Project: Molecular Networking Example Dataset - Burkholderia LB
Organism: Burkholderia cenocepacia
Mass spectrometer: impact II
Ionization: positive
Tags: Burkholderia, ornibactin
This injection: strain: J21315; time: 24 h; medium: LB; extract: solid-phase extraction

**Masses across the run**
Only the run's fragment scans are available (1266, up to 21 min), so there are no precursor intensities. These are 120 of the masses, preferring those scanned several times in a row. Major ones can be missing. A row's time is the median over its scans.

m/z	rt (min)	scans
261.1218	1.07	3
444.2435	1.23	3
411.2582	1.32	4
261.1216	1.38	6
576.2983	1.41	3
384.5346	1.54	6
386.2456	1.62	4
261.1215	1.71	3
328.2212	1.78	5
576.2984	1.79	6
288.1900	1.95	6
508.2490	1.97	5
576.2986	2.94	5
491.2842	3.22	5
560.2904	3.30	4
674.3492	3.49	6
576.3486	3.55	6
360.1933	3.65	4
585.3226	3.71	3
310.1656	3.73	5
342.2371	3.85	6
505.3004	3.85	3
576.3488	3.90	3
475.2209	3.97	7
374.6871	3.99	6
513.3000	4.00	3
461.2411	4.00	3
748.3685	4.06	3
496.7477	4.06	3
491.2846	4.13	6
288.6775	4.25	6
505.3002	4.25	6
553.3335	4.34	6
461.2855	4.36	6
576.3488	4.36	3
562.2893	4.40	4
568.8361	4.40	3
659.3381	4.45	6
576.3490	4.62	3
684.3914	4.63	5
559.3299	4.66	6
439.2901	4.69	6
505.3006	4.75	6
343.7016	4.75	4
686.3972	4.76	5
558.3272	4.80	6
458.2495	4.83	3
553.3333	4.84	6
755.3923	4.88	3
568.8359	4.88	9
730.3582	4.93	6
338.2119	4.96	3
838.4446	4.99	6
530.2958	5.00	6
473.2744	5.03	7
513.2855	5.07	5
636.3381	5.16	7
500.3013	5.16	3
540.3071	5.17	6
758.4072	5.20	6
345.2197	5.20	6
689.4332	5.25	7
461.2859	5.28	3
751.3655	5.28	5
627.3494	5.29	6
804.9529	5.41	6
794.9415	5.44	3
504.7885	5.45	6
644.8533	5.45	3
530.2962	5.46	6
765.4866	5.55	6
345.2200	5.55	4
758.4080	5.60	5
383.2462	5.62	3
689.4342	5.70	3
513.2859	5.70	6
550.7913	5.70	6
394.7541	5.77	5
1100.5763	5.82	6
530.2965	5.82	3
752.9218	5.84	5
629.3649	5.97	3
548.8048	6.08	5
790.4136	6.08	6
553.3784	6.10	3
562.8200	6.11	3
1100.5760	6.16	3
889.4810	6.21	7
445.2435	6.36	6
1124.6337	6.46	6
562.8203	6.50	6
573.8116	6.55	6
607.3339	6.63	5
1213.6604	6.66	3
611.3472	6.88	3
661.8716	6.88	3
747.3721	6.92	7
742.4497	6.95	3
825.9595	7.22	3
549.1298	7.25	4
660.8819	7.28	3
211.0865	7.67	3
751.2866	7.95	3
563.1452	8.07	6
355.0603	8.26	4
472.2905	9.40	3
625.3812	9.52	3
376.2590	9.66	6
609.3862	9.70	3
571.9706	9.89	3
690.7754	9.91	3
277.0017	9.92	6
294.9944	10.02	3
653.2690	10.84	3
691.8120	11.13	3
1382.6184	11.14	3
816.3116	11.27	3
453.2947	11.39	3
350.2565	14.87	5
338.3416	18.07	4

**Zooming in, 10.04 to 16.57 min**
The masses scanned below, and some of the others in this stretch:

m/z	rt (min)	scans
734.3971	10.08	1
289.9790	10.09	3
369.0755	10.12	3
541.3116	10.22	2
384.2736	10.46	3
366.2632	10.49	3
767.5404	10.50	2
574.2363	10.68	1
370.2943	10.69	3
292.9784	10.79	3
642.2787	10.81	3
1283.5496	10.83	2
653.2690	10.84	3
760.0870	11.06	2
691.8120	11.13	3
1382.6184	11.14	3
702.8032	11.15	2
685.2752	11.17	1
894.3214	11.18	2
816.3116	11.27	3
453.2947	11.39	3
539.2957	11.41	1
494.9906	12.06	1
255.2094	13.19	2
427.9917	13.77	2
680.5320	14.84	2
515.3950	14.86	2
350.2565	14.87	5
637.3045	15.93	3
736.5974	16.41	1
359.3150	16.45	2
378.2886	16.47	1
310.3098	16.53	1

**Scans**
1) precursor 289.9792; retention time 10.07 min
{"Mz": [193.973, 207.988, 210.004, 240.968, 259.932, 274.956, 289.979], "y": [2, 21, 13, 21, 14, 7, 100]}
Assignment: Reads as inorganic or metal-containing ion. This scan alone may not settle the call.

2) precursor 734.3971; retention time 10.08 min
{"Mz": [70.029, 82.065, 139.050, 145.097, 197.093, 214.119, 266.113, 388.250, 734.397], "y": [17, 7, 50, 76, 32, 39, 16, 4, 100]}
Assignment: Small ions: 82.065 C5H8N+, 70.029 C3H4NO+. No confident formula. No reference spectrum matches.

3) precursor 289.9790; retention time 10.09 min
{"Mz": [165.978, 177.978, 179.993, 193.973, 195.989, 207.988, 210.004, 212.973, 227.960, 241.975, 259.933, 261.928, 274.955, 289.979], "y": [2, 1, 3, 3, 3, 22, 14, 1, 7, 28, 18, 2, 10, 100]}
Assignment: Reads as inorganic or metal-containing ion.

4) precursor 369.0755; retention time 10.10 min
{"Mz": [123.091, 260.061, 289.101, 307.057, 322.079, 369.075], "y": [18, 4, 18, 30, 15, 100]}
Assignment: Ranked ion formulas (unconfirmed): C15H17N2O7S+ 0.12. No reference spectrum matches.

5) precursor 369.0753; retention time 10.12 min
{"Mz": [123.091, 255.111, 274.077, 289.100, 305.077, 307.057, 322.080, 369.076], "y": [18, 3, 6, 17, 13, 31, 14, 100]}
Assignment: Ranked ion formulas (unconfirmed): C15H17N2O7S+ 0.20. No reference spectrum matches.

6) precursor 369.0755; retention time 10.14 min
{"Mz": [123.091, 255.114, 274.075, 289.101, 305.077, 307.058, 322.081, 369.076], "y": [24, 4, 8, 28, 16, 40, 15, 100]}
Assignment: Ranked ion formulas (unconfirmed): C15H17N2O7S+ 0.18. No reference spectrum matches.

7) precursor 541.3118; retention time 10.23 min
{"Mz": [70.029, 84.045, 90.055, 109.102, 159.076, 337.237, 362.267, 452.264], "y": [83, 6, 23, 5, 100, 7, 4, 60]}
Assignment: Fragment formulas: 452.264 C24H38NO7+, 337.237 C20H33O4+, 159.076 C6H11N2O3+, 90.055 C3H8NO2+, 84.045 C4H6NO+, 70.029 C3H4NO+. Ion formula probably C27H45N2O9+.

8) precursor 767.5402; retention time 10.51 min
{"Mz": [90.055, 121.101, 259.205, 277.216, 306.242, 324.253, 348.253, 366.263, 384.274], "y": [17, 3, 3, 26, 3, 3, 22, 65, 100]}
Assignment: Assigned ions: 384.274 C21H38NO5+, 366.263 C21H36NO4+, 277.216 C18H29O2+. Ion formula probably C42H75N2O10+.

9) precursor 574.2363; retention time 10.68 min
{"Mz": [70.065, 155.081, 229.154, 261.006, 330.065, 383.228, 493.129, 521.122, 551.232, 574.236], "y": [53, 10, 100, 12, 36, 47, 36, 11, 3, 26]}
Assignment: Ion formula probably C24H40N5O7S2+.

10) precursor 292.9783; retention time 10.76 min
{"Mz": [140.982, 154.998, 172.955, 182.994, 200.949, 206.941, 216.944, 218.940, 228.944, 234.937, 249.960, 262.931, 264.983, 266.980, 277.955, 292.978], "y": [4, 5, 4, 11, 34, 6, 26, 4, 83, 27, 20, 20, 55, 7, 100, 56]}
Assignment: Reads as inorganic or metal-containing ion.

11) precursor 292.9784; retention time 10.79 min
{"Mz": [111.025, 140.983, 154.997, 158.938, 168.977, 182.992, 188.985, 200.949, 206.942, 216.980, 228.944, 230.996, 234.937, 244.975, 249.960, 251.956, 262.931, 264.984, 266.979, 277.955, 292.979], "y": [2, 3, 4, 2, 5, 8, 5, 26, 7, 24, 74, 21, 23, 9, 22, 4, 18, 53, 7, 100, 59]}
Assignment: Reads as inorganic or metal-containing ion.

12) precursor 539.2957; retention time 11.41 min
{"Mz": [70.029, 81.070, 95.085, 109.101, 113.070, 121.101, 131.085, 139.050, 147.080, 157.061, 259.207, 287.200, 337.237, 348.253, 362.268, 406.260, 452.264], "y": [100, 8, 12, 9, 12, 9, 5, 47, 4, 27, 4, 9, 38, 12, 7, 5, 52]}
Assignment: Fragments: 452.264 C24H38NO7+, 70.029 C3H4NO+. Ion formula probably C27H43N2O9+.

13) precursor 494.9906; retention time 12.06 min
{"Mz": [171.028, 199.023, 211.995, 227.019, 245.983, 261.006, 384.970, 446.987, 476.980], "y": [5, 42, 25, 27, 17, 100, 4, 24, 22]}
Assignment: Probably not a sample metabolite as such: iron adduct ion, FeC18H17NO10S+.

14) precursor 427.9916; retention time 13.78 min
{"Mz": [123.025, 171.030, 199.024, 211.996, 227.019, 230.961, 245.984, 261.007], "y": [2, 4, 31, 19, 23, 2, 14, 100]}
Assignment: Ranked ion formulas (unconfirmed): C15H10NO12S+ 0.09. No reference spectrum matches.

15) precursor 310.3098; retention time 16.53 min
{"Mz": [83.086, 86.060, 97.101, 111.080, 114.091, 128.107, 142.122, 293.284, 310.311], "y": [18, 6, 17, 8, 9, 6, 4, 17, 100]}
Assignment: Losses from the precursor: NH3 to 293.284. Fragments: 97.101 C7H13+, 83.086 C6H11+. A weak lead: FA 20:1 amide, C20H39NO, [M+H]+.

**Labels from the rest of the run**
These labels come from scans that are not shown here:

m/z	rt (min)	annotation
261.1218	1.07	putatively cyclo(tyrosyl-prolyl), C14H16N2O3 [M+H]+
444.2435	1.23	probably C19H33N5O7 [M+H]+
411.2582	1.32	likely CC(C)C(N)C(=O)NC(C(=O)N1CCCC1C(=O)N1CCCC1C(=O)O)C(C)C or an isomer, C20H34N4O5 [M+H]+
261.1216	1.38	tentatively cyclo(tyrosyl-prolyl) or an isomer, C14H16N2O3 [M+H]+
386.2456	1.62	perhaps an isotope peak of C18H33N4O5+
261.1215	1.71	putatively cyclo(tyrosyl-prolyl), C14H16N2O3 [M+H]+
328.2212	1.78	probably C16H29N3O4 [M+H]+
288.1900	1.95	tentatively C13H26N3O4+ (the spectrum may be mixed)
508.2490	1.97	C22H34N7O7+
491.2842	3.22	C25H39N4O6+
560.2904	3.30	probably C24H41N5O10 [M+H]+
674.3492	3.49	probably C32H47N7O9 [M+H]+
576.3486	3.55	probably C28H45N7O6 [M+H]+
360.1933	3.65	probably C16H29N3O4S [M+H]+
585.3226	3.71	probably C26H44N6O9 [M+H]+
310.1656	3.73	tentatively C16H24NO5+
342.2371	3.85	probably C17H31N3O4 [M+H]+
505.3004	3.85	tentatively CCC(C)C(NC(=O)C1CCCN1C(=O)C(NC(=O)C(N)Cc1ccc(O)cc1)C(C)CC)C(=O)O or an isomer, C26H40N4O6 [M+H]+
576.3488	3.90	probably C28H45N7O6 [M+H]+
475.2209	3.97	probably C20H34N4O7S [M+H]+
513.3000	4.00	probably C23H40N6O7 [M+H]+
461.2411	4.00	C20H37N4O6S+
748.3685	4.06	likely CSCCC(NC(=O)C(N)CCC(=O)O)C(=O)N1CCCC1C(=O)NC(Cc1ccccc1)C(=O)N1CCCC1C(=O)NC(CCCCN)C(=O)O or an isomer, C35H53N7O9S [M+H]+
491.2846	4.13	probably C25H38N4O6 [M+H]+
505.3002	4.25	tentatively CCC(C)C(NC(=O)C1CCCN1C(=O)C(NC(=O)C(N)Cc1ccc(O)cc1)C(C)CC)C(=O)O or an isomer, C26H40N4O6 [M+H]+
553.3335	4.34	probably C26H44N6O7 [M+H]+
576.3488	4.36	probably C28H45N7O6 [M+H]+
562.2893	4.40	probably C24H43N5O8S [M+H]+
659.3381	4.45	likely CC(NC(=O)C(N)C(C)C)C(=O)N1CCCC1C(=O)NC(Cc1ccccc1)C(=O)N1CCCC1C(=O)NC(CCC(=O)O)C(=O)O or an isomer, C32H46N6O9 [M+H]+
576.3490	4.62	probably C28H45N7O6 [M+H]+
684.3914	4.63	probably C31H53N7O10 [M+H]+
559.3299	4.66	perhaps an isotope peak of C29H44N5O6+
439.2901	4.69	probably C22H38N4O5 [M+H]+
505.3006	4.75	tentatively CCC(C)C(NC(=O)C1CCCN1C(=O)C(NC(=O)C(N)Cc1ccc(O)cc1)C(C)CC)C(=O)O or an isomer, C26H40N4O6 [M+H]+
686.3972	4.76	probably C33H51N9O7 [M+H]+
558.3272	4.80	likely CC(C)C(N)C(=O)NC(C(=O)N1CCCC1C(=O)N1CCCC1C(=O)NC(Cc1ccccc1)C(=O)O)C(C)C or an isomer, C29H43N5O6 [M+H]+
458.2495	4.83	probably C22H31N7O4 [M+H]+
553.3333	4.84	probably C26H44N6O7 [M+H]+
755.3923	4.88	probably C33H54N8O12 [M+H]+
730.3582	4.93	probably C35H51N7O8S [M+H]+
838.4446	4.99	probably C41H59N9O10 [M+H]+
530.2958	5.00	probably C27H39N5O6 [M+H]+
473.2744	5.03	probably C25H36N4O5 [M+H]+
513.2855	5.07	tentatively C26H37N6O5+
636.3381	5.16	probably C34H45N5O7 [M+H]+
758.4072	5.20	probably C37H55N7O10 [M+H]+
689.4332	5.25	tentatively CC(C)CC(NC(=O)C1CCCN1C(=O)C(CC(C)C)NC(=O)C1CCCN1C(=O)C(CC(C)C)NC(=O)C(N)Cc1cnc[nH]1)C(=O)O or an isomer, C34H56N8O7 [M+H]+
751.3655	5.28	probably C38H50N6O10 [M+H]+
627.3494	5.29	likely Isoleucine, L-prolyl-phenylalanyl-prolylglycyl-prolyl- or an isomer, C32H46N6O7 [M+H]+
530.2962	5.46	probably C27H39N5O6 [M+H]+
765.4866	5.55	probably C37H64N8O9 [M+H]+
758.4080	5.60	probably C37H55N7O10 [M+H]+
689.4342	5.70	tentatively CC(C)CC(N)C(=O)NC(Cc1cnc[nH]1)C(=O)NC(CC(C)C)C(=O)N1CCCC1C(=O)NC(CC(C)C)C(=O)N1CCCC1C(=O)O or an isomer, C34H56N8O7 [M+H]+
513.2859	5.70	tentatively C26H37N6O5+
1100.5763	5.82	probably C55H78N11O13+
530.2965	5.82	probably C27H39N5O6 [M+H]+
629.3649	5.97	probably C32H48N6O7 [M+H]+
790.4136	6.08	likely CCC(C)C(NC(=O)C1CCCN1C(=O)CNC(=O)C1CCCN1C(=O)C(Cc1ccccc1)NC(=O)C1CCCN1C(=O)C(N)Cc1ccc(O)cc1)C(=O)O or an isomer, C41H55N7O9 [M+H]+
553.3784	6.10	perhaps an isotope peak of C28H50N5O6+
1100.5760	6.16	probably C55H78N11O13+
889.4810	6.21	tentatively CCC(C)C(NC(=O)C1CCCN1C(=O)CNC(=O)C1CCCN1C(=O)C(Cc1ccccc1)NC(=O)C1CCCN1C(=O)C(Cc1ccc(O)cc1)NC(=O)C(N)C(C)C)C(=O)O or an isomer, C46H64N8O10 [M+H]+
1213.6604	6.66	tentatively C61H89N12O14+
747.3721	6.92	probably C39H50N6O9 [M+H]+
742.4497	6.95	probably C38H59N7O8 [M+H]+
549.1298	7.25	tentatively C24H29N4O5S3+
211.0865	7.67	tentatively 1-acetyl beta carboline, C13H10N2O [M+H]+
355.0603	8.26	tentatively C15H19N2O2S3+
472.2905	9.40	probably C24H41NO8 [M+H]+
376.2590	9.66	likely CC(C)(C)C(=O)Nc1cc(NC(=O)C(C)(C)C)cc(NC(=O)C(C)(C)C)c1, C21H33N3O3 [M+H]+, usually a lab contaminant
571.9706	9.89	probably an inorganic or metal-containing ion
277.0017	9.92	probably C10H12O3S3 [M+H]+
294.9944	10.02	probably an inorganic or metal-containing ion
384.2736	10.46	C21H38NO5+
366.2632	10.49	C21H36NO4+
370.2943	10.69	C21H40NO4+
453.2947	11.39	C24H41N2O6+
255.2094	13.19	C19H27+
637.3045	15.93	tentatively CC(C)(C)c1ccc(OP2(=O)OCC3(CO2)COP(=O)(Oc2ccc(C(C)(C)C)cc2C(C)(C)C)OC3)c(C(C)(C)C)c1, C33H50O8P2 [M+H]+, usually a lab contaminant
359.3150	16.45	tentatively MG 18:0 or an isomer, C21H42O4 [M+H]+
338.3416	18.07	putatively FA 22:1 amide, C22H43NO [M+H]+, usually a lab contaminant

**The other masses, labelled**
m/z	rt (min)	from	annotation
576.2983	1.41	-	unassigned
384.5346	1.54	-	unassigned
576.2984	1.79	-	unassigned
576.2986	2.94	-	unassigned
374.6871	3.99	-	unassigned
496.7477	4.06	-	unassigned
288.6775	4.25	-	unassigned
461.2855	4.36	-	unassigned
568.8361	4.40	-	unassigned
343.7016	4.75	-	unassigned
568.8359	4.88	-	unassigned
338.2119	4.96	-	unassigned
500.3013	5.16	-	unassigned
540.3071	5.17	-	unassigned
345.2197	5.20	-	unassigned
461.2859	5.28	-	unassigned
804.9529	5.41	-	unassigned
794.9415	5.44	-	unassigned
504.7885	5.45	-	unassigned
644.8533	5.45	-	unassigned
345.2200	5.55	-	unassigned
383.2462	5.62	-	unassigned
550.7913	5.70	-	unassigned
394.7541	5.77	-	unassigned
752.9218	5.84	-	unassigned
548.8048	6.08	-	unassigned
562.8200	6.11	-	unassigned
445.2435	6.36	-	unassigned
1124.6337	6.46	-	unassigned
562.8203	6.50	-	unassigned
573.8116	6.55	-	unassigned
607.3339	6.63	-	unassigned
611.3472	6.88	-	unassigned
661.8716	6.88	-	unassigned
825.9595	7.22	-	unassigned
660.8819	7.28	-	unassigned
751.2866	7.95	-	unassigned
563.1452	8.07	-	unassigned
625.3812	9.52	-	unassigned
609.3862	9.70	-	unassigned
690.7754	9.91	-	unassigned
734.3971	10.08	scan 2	unassigned
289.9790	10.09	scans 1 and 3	probably an inorganic or metal-containing ion
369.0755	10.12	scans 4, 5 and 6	unassigned
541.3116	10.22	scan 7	tentatively C27H45N2O9+
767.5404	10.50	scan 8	tentatively C42H75N2O10+
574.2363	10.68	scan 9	tentatively C24H40N5O7S2+
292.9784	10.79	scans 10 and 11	probably an inorganic or metal-containing ion
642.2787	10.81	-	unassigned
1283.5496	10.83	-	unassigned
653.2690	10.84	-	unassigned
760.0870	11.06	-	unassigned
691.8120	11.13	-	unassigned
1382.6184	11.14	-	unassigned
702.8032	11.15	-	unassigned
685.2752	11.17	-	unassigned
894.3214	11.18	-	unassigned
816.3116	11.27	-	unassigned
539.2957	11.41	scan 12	tentatively C27H43N2O9+
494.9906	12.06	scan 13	probably an iron adduct ion
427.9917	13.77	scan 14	unassigned
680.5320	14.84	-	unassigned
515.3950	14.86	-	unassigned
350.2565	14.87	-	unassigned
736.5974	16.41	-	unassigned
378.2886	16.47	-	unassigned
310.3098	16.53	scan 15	tentatively FA 20:1 amide, C20H39NO [M+H]+